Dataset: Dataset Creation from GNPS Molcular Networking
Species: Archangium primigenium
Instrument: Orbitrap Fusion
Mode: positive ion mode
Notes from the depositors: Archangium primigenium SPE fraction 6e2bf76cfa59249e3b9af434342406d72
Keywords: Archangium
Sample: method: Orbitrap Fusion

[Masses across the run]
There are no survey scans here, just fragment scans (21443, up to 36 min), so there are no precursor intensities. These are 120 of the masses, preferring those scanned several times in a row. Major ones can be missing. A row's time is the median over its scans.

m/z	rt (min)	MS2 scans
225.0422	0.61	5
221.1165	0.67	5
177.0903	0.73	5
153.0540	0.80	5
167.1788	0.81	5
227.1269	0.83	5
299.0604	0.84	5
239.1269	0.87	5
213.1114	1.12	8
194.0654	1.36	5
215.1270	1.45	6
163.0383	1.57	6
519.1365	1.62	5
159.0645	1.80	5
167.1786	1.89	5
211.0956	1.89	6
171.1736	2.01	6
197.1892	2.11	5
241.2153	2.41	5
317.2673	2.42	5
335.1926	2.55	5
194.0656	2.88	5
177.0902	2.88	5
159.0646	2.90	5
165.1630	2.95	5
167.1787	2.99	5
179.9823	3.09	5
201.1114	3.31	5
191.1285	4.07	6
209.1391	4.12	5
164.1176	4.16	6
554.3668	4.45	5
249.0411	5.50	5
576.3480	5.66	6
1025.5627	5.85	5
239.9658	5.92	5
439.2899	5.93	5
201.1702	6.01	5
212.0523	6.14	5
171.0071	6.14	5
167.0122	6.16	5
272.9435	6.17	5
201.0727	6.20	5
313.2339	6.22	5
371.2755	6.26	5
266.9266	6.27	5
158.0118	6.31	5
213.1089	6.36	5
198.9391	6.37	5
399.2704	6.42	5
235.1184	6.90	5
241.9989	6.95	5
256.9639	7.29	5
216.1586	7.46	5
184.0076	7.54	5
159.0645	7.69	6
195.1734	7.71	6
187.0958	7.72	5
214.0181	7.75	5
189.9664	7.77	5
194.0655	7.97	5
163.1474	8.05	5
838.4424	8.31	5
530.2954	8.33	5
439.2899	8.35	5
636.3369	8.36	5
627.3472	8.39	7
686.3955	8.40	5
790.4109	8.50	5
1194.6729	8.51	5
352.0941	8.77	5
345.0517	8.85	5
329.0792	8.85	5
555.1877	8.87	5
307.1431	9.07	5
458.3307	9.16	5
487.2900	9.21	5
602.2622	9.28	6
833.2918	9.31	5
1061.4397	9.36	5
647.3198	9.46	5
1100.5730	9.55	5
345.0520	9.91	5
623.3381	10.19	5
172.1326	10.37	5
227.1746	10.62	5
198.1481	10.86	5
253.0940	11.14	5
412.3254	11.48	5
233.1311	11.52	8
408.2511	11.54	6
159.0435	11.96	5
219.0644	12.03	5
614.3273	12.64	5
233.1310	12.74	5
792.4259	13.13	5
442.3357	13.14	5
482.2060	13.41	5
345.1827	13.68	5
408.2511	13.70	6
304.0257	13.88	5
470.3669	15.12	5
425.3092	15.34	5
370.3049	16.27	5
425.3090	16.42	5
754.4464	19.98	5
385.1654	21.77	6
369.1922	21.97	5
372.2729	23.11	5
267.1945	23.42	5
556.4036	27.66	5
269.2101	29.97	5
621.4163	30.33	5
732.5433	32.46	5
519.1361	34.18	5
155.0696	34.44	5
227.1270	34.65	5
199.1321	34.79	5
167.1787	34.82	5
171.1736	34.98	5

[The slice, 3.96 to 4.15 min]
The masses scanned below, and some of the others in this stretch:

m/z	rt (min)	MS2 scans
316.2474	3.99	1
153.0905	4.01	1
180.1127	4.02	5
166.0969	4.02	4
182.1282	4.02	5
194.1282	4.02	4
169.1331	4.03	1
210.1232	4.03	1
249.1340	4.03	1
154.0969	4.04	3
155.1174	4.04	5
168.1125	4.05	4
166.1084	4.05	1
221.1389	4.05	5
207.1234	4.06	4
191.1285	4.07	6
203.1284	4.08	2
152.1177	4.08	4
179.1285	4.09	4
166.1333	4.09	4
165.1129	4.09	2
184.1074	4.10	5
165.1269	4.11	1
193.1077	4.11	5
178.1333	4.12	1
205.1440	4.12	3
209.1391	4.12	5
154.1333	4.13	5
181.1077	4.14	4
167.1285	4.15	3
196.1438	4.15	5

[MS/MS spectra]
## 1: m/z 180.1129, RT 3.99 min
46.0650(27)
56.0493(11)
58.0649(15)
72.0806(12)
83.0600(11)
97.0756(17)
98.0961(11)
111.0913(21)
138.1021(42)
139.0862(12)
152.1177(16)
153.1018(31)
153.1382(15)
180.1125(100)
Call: Tentative composition C9H14N3O+. Possibly formed in the source.
Peaks: 46.0650: C2H8N+ | 56.0493: C3H6N+ | 58.0649: C3H8N+ | 72.0806: C4H10N+ | 83.0600: C4H7N2+ loss of C5H7NO | 97.0756: C5H9N2+ loss of C4H5NO | 98.0961: C6H12N+ loss of C3H2N2O | 111.0913: C6H11N2+ loss of C3H3NO | 138.1021: C7H12N3+ loss of C2H2O | 139.0862: C7H11N2O+ loss of C2H3N | 152.1177: C8H14N3+ loss of CO | 153.1018: C8H13N2O+ loss of HCN | 180.1125: precursor

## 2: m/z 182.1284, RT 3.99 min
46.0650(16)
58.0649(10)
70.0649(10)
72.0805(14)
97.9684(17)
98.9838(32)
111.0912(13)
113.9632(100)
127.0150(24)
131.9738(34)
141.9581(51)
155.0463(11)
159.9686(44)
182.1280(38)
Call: The ion is C9H16N3O+. This scan alone may not settle the call. Some main peaks are unassigned, so the spectrum may be mixed.

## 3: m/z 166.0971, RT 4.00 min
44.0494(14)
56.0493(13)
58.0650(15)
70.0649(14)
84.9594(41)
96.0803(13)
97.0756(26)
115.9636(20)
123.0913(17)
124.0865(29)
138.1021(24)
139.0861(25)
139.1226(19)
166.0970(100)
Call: The ion is C8H12N3O+. This scan alone may not settle the call.
Peaks: 44.0494: C2H6N+ | 56.0493: C3H6N+ | 58.0650: C3H8N+ | 70.0649: C4H8N+ loss of C4H4N2O | 96.0803: C6H10N+ loss of C2H2N2O | 97.0756: C5H9N2+ loss of C3H3NO | 123.0913: C7H11N2+ loss of HNCO | 124.0865: C6H10N3+ loss of C2H2O | 138.1021: C7H12N3+ loss of CO | 139.0861: C7H11N2O+ loss of HCN | 166.0970: precursor

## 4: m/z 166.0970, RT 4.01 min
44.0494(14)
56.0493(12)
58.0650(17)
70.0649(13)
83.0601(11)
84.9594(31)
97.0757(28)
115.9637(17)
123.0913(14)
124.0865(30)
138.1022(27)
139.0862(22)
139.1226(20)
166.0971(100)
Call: Tentative composition C8H12N3O+.
Peaks: 44.0494: C2H6N+ | 56.0493: C3H6N+ | 58.0650: C3H8N+ | 70.0649: C4H8N+ loss of C4H4N2O | 83.0601: C4H7N2+ loss of C4H5NO | 97.0757: C5H9N2+ loss of C3H3NO | 123.0913: C7H11N2+ loss of HNCO | 124.0865: C6H10N3+ loss of C2H2O | 138.1022: C7H12N3+ loss of CO | 139.0862: C7H11N2O+ loss of HCN | 166.0971: precursor

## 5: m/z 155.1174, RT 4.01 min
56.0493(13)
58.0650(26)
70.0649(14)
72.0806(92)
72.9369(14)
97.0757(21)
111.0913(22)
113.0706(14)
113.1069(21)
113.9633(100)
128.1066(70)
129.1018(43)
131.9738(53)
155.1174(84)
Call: The ion is C8H15N2O+.
Peaks: 56.0493: C3H6N+ loss of C5H9NO | 58.0650: C3H8N+ loss of C5H7NO | 70.0649: C4H8N+ loss of C4H7NO | 72.0806: C4H10N+ loss of C4H5NO | 97.0757: C5H9N2+ loss of C3H6O | 111.0913: C6H11N2+ loss of C2H4O | 113.0706: C5H9N2O+ loss of C3H6 | 113.1069: C6H13N2+ loss of C2H2O | 128.1066: C7H14NO+ loss of HCN | 129.1018: C6H13N2O+ loss of C2H2 | 155.1174: precursor

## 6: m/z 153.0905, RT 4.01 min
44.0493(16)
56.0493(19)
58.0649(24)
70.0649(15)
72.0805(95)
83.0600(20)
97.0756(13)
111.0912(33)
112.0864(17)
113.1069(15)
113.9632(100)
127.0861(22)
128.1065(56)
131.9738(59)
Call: Low-mass fragments fit 112.0864 C5H10N3+, 111.0912 C6H11N2+, 97.0756 C5H9N2+, 83.0600 C4H7N2+, 72.0805 C4H10N+, 58.0649 C3H8N+, 44.0493 C2H6N+.

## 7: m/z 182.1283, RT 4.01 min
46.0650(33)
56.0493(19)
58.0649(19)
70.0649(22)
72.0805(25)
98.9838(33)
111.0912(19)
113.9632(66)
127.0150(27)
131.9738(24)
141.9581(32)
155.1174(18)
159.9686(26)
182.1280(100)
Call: Ion C9H16N3O+, likely [M+H]+ of C9H15N3O; structure open. This scan alone may not settle the call.
Peaks: 46.0650: C2H8N+ | 56.0493: C3H6N+ | 58.0649: C3H8N+ | 70.0649: C4H8N+ | 72.0805: C4H10N+ | 111.0912: C6H11N2+ loss of C3H5NO | 155.1174: C8H15N2O+ loss of HCN | 182.1280: precursor

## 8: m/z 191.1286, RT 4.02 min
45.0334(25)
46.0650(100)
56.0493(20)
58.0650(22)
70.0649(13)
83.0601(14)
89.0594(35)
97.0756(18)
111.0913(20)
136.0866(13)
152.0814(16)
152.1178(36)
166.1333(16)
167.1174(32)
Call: Tentative composition C10H15N4+. This scan alone may not settle the call.
Peaks: 46.0650: C2H8N+ | 56.0493: C3H6N+ | 58.0650: C3H8N+ | 70.0649: C4H8N+ | 83.0601: C4H7N2+ | 97.0756: C5H9N2+ loss of C5H6N2 | 111.0913: C6H11N2+ loss of C4H4N2 | 136.0866: C7H10N3+ loss of C3H5N | 152.1178: C8H14N3+ loss of C2HN

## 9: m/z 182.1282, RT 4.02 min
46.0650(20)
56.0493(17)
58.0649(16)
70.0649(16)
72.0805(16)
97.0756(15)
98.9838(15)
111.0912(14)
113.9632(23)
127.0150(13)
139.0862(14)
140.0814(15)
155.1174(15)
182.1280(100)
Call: The ion is C9H16N3O+.
Peaks: 46.0650: C2H8N+ | 56.0493: C3H6N+ | 58.0649: C3H8N+ | 70.0649: C4H8N+ | 72.0805: C4H10N+ | 97.0756: C5H9N2+ loss of C4H7NO | 111.0912: C6H11N2+ loss of C3H5NO | 139.0862: C7H11N2O+ loss of C2H5N | 140.0814: C6H10N3O+ loss of C3H6 | 155.1174: C8H15N2O+ loss of HCN | 182.1280: precursor

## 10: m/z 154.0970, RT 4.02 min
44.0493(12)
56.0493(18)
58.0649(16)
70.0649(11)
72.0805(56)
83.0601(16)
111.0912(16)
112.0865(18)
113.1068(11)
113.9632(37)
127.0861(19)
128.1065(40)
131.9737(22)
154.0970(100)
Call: Ion C7H12N3O+, likely [M+H]+ of C7H11N3O; structure open.
Peaks: 44.0493: C2H6N+ | 56.0493: C3H6N+ loss of C4H6N2O | 58.0649: C3H8N+ loss of C4H4N2O | 70.0649: C4H8N+ loss of C3H4N2O | 72.0805: C4H10N+ loss of C3H2N2O | 83.0601: C4H7N2+ loss of C3H5NO | 111.0912: C6H11N2+ loss of HNCO | 112.0865: C5H10N3+ loss of C2H2O | 127.0861: C6H11N2O+ loss of HCN | 154.0970: precursor

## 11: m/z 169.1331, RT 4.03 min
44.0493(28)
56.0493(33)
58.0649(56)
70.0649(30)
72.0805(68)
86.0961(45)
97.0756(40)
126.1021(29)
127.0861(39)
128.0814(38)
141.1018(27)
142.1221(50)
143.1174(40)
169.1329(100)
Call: Tentative composition C9H17N2O+.
Peaks: 44.0493: C2H6N+ | 56.0493: C3H6N+ | 58.0649: C3H8N+ | 70.0649: C4H8N+ loss of C5H9NO | 72.0805: C4H10N+ loss of C5H7NO | 86.0961: C5H12N+ loss of C4H5NO | 97.0756: C5H9N2+ loss of C4H8O | 127.0861: C6H11N2O+ loss of C3H6 | 141.1018: C7H13N2O+ loss of C2H4 | 142.1221: C8H16NO+ loss of HCN | 143.1174: C7H15N2O+ loss of C2H2 | 169.1329: precursor

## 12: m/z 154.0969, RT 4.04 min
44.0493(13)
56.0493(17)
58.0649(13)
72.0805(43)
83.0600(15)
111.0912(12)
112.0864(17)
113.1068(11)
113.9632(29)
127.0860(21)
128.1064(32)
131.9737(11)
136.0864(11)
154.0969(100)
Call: Ion C7H12N3O+, likely [M+H]+ of C7H11N3O; structure open.
Peaks: 44.0493: C2H6N+ | 56.0493: C3H6N+ loss of C4H6N2O | 58.0649: C3H8N+ loss of C4H4N2O | 72.0805: C4H10N+ loss of C3H2N2O | 83.0600: C4H7N2+ loss of C3H5NO | 111.0912: C6H11N2+ loss of HNCO | 112.0864: C5H10N3+ loss of C2H2O | 127.0860: C6H11N2O+ loss of HCN | 136.0864: C7H10N3+ loss of H2O | 154.0969: precursor

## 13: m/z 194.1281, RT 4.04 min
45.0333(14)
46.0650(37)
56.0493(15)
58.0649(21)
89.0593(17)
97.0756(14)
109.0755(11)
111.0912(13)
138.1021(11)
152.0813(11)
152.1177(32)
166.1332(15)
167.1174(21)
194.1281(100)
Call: Tentative composition C10H16N3O+. Possibly formed in the source.
Peaks: 45.0333: C2H5O+ | 46.0650: C2H8N+ | 56.0493: C3H6N+ | 58.0649: C3H8N+ | 97.0756: C5H9N2+ loss of C5H7NO | 109.0755: C6H9N2+ loss of C4H7NO | 111.0912: C6H11N2+ loss of C4H5NO | 138.1021: C7H12N3+ loss of C3H4O | 152.0813: C7H10N3O+ loss of C3H6 | 152.1177: C8H14N3+ loss of C2H2O | 166.1332: C9H16N3+ loss of CO | 167.1174: C9H15N2O+ loss of HCN | 194.1281: precursor

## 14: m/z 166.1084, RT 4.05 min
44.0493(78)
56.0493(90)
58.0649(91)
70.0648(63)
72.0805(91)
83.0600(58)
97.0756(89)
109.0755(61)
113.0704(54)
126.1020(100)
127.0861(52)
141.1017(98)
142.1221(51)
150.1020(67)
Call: Low-mass fragments fit 127.0861 C6H11N2O+, 113.0704 C5H9N2O+, 109.0755 C6H9N2+, 97.0756 C5H9N2+, 83.0600 C4H7N2+, 72.0805 C4H10N+, 58.0649 C3H8N+, 44.0493 C2H6N+.

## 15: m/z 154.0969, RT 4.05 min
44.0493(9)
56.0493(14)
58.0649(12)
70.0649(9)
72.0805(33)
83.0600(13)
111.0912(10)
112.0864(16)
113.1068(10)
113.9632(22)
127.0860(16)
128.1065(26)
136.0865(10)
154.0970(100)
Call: Ion C7H12N3O+, likely [M+H]+ of C7H11N3O; structure open.
Peaks: 44.0493: C2H6N+ | 56.0493: C3H6N+ loss of C4H6N2O | 58.0649: C3H8N+ loss of C4H4N2O | 70.0649: C4H8N+ loss of C3H4N2O | 72.0805: C4H10N+ loss of C3H2N2O | 83.0600: C4H7N2+ loss of C3H5NO | 111.0912: C6H11N2+ loss of HNCO | 112.0864: C5H10N3+ loss of C2H2O | 127.0860: C6H11N2O+ loss of HCN | 136.0865: C7H10N3+ loss of H2O | 154.0970: precursor

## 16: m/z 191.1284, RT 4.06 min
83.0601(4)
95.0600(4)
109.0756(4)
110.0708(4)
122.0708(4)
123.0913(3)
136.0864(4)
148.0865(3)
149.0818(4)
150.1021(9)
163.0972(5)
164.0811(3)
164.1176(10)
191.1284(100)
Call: Tentative composition C10H15N4+.
Peaks: 83.0601: C4H7N2+ | 95.0600: C5H7N2+ loss of C5H8N2 | 109.0756: C6H9N2+ loss of C4H6N2 | 110.0708: C5H8N3+ loss of C5H7N | 122.0708: C6H8N3+ loss of C4H7N | 123.0913: C7H11N2+ loss of C3H4N2 | 136.0864: C7H10N3+ loss of C3H5N | 148.0865: C8H10N3+ loss of C2H5N | 149.0818: C7H9N4+ loss of C3H6 | 150.1021: C8H12N3+ loss of C2H3N | 163.0972: C8H11N4+ loss of C2H4 | 164.1176: C9H14N3+ loss of HCN | 191.1284: precursor

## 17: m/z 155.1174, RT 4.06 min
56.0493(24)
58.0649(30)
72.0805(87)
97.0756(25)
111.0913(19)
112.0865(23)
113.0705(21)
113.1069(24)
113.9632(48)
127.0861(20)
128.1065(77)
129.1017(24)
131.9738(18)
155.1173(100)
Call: The ion is C8H15N2O+.
Peaks: 56.0493: C3H6N+ loss of C5H9NO | 58.0649: C3H8N+ loss of C5H7NO | 72.0805: C4H10N+ loss of C4H5NO | 97.0756: C5H9N2+ loss of C3H6O | 111.0913: C6H11N2+ loss of C2H4O | 113.0705: C5H9N2O+ loss of C3H6 | 113.1069: C6H13N2+ loss of C2H2O | 127.0861: C6H11N2O+ loss of C2H4 | 128.1065: C7H14NO+ loss of HCN | 129.1017: C6H13N2O+ loss of C2H2 | 155.1173: precursor

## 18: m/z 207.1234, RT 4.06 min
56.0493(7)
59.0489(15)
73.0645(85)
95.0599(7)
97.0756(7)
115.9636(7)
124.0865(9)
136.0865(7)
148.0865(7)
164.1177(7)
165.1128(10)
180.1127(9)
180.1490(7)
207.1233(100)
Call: Tentative composition C10H15N4O+.
Peaks: 56.0493: C3H6N+ | 59.0489: C3H7O+ | 73.0645: C4H9O+ | 95.0599: C5H7N2+ | 97.0756: C5H9N2+ | 124.0865: C6H10N3+ loss of C4H5NO | 136.0865: C7H10N3+ loss of C3H5NO | 148.0865: C8H10N3+ loss of C2H5NO | 164.1177: C9H14N3+ loss of HNCO | 165.1128: C8H13N4+ loss of C2H2O | 180.1127: C9H14N3O+ loss of HCN | 207.1233: precursor

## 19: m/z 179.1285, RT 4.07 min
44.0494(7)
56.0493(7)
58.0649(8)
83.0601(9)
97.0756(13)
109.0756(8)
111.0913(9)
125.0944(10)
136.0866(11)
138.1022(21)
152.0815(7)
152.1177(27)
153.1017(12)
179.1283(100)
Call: Tentative composition C9H15N4+.
Peaks: 44.0494: C2H6N+ | 56.0493: C3H6N+ | 58.0649: C3H8N+ | 83.0601: C4H7N2+ loss of C5H8N2 | 97.0756: C5H9N2+ loss of C4H6N2 | 109.0756: C6H9N2+ loss of C3H6N2 | 111.0913: C6H11N2+ loss of C3H4N2 | 136.0866: C7H10N3+ loss of C2H5N | 138.1022: C7H12N3+ loss of C2H3N | 152.1177: C8H14N3+ loss of HCN | 179.1283: precursor

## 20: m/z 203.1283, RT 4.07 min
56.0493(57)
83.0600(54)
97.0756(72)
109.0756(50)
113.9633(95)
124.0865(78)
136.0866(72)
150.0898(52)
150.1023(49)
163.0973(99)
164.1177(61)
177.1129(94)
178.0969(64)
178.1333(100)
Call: Tentative composition C11H15N4+. Another ion of the same compound would help confirm this.
Peaks: 56.0493: C3H6N+ | 83.0600: C4H7N2+ | 97.0756: C5H9N2+ | 109.0756: C6H9N2+ loss of C5H6N2 | 124.0865: C6H10N3+ loss of C5H5N | 136.0866: C7H10N3+ loss of C4H5N | 150.0898: C7H10N4+• | 150.1023: C8H12N3+ loss of C3H3N | 163.0973: C8H11N4+ loss of C3H4 | 164.1177: C9H14N3+ loss of C2HN

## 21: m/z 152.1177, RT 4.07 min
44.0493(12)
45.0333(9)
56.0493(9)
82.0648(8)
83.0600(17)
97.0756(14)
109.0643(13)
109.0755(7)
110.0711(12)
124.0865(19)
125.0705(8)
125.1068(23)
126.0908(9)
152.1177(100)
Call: Ion C8H14N3+, likely [M+H]+ of C8H13N3; structure open.
Peaks: 44.0493: C2H6N+ | 56.0493: C3H6N+ loss of C5H8N2 | 82.0648: C5H8N+ loss of C3H6N2 | 83.0600: C4H7N2+ loss of C4H7N | 97.0756: C5H9N2+ loss of C3H5N | 109.0755: C6H9N2+ loss of C2H5N | 110.0711: C5H8N3+ loss of C3H6 | 124.0865: C6H10N3+ loss of C2H4 | 125.1068: C7H13N2+ loss of HCN | 152.1177: precursor

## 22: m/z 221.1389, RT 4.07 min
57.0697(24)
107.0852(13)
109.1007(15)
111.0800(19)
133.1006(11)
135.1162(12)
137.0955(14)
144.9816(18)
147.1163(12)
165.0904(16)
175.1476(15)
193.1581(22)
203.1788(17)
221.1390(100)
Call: Ion C11H17N4O+, likely [M+H]+ of C11H16N4O; structure open. This scan alone may not settle the call.
Peaks: 57.0697: C4H9+ | 107.0852: C8H11+ | 109.1007: C8H13+ | 111.0800: C7H11O+ | 137.0955: C9H13O+ loss of C2H4N4 | 221.1390: precursor

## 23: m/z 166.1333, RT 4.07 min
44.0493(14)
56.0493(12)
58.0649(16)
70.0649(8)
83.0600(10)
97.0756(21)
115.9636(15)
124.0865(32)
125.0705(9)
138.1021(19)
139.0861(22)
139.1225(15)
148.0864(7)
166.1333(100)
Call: [M+H]+ of C9H15N3; a weak lead is tetrydamine, CNc1c2c(nn1C)CCCC2 or something close to it. This scan alone may not settle the call.
Peaks: 44.0493: C2H6N+ | 56.0493: C3H6N+ | 58.0649: C3H8N+ | 70.0649: C4H8N+ loss of C5H8N2 | 83.0600: C4H7N2+ loss of C5H9N | 97.0756: C5H9N2+ loss of C4H7N | 124.0865: C6H10N3+ loss of C3H6 | 138.1021: C7H12N3+ loss of C2H4 | 139.1225: C8H15N2+ loss of HCN | 166.1333: precursor

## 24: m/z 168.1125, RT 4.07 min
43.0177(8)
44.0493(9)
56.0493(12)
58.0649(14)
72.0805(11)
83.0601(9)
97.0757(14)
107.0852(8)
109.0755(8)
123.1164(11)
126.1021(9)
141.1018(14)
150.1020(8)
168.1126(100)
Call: The ion is C8H14N3O+.
Peaks: 43.0177: C2H3O+ | 44.0493: C2H6N+ | 56.0493: C3H6N+ | 58.0649: C3H8N+ | 72.0805: C4H10N+ loss of C4H4N2O | 83.0601: C4H7N2+ loss of C4H7NO | 97.0757: C5H9N2+ loss of C3H5NO | 109.0755: C6H9N2+ loss of C2H5NO | 126.1021: C6H12N3+ loss of C2H2O | 141.1018: C7H13N2O+ loss of HCN | 150.1020: C8H12N3+ loss of H2O | 168.1126: precursor

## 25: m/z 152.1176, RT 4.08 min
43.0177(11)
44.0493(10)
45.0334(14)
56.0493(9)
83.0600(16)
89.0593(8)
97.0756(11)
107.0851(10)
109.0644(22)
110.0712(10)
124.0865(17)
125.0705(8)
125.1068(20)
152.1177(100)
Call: Ion C8H14N3+, likely [M+H]+ of C8H13N3; structure open.
Peaks: 44.0493: C2H6N+ | 56.0493: C3H6N+ loss of C5H8N2 | 83.0600: C4H7N2+ loss of C4H7N | 97.0756: C5H9N2+ loss of C3H5N | 110.0712: C5H8N3+ loss of C3H6 | 124.0865: C6H10N3+ loss of C2H4 | 125.1068: C7H13N2+ loss of HCN | 152.1177: precursor

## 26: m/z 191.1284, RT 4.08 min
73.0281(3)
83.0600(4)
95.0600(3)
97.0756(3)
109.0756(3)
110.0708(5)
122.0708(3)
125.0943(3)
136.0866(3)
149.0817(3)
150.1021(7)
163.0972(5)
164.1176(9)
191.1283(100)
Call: Tentative composition C10H15N4+.
Peaks: 83.0600: C4H7N2+ | 95.0600: C5H7N2+ loss of C5H8N2 | 97.0756: C5H9N2+ loss of C5H6N2 | 109.0756: C6H9N2+ loss of C4H6N2 | 110.0708: C5H8N3+ loss of C5H7N | 122.0708: C6H8N3+ loss of C4H7N | 136.0866: C7H10N3+ loss of C3H5N | 149.0817: C7H9N4+ loss of C3H6 | 150.1021: C8H12N3+ loss of C2H3N | 163.0972: C8H11N4+ loss of C2H4 | 164.1176: C9H14N3+ loss of HCN | 191.1283: precursor

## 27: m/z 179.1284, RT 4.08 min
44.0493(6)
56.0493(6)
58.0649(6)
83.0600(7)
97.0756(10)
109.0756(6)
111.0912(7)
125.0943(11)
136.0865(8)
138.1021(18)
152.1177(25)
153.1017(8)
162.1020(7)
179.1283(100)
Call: Tentative composition C9H15N4+.
Peaks: 44.0493: C2H6N+ | 56.0493: C3H6N+ | 58.0649: C3H8N+ | 83.0600: C4H7N2+ loss of C5H8N2 | 97.0756: C5H9N2+ loss of C4H6N2 | 109.0756: C6H9N2+ loss of C3H6N2 | 111.0912: C6H11N2+ loss of C3H4N2 | 136.0865: C7H10N3+ loss of C2H5N | 138.1021: C7H12N3+ loss of C2H3N | 152.1177: C8H14N3+ loss of HCN | 162.1020: C9H12N3+ loss of NH3 | 179.1283: precursor

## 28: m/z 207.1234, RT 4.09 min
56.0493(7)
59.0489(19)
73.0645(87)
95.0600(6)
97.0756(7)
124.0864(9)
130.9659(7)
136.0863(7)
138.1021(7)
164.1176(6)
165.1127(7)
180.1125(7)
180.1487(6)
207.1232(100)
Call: Tentative composition C10H15N4O+.
Peaks: 56.0493: C3H6N+ | 59.0489: C3H7O+ | 73.0645: C4H9O+ | 95.0600: C5H7N2+ | 97.0756: C5H9N2+ | 124.0864: C6H10N3+ loss of C4H5NO | 136.0863: C7H10N3+ loss of C3H5NO | 138.1021: C7H12N3+ loss of C3H3NO | 164.1176: C9H14N3+ loss of HNCO | 165.1127: C8H13N4+ loss of C2H2O | 180.1125: C9H14N3O+ loss of HCN | 207.1232: precursor

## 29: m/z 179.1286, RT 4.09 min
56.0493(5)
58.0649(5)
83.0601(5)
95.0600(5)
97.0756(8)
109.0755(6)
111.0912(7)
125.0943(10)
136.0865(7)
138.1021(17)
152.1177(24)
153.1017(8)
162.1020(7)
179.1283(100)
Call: Tentative composition C9H15N4+.
Peaks: 56.0493: C3H6N+ | 58.0649: C3H8N+ | 83.0601: C4H7N2+ loss of C5H8N2 | 95.0600: C5H7N2+ loss of C4H8N2 | 97.0756: C5H9N2+ loss of C4H6N2 | 109.0755: C6H9N2+ loss of C3H6N2 | 111.0912: C6H11N2+ loss of C3H4N2 | 136.0865: C7H10N3+ loss of C2H5N | 138.1021: C7H12N3+ loss of C2H3N | 152.1177: C8H14N3+ loss of HCN | 162.1020: C9H12N3+ loss of NH3 | 179.1283: precursor

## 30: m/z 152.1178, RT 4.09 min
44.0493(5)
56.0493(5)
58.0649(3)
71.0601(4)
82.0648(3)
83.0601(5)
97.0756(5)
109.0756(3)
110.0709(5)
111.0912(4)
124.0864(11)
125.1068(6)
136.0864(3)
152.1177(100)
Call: The ion is C8H14N3+.
Peaks: 44.0493: C2H6N+ | 56.0493: C3H6N+ loss of C5H8N2 | 58.0649: C3H8N+ loss of C5H6N2 | 71.0601: C3H7N2+ loss of C5H7N | 82.0648: C5H8N+ loss of C3H6N2 | 83.0601: C4H7N2+ loss of C4H7N | 97.0756: C5H9N2+ loss of C3H5N | 109.0756: C6H9N2+ loss of C2H5N | 110.0709: C5H8N3+ loss of C3H6 | 111.0912: C6H11N2+ loss of C2H3N | 124.0864: C6H10N3+ loss of C2H4 | 125.1068: C7H13N2+ loss of HCN | 136.0864: C7H10N3+ loss of CH4 | 152.1177: precursor

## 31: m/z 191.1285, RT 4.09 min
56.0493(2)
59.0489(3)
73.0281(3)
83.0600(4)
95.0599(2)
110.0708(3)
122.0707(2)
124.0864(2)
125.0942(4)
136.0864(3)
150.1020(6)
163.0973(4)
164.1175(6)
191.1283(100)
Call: Tentative composition C10H15N4+.
Peaks: 56.0493: C3H6N+ | 83.0600: C4H7N2+ | 95.0599: C5H7N2+ loss of C5H8N2 | 110.0708: C5H8N3+ loss of C5H7N | 122.0707: C6H8N3+ loss of C4H7N | 124.0864: C6H10N3+ loss of C4H5N | 136.0864: C7H10N3+ loss of C3H5N | 150.1020: C8H12N3+ loss of C2H3N | 163.0973: C8H11N4+ loss of C2H4 | 164.1175: C9H14N3+ loss of HCN | 191.1283: precursor

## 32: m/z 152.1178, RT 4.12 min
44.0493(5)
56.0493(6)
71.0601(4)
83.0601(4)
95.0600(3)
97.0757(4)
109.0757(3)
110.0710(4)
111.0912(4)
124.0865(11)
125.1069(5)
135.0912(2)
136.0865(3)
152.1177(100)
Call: The ion is C8H14N3+.
Peaks: 44.0493: C2H6N+ | 56.0493: C3H6N+ loss of C5H8N2 | 71.0601: C3H7N2+ loss of C5H7N | 83.0601: C4H7N2+ loss of C4H7N | 95.0600: C5H7N2+ loss of C3H7N | 97.0757: C5H9N2+ loss of C3H5N | 109.0757: C6H9N2+ loss of C2H5N | 110.0710: C5H8N3+ loss of C3H6 | 111.0912: C6H11N2+ loss of C2H3N | 124.0865: C6H10N3+ loss of C2H4 | 125.1069: C7H13N2+ loss of HCN | 135.0912: C8H11N2+ loss of NH3 | 136.0865: C7H10N3+ loss of CH4 | 152.1177: precursor

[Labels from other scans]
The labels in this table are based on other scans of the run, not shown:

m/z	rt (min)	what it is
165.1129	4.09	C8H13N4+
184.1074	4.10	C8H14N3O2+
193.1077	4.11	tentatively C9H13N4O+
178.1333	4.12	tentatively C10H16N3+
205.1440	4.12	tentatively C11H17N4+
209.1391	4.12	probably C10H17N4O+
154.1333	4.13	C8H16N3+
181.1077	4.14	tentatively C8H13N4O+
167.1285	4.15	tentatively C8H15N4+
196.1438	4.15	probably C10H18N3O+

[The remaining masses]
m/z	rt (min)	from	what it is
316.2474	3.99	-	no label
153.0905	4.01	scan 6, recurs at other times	no label (perhaps background, or a peak's tail)
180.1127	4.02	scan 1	tentatively C9H14N3O+
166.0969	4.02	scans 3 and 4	probably C8H12N3O+
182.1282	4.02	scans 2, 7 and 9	probably C9H15N3O [M+H]+
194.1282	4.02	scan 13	tentatively C10H16N3O+
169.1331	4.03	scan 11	tentatively C9H17N2O+
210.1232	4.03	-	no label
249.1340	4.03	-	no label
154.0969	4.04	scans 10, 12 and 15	probably C7H11N3O [M+H]+
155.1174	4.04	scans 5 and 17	C8H15N2O+
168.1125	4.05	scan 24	C8H14N3O+
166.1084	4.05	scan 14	no label
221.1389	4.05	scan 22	probably C11H16N4O [M+H]+
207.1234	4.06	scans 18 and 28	tentatively C10H15N4O+
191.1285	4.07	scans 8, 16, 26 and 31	tentatively C10H15N4+
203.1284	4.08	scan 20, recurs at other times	tentatively C11H15N4+ (perhaps background, or a peak's tail)
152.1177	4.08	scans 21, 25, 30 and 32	probably C8H13N3 [M+H]+
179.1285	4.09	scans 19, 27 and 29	tentatively C9H15N4+
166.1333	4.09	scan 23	tentatively tetrydamine or an isomer, C9H15N3 [M+H]+
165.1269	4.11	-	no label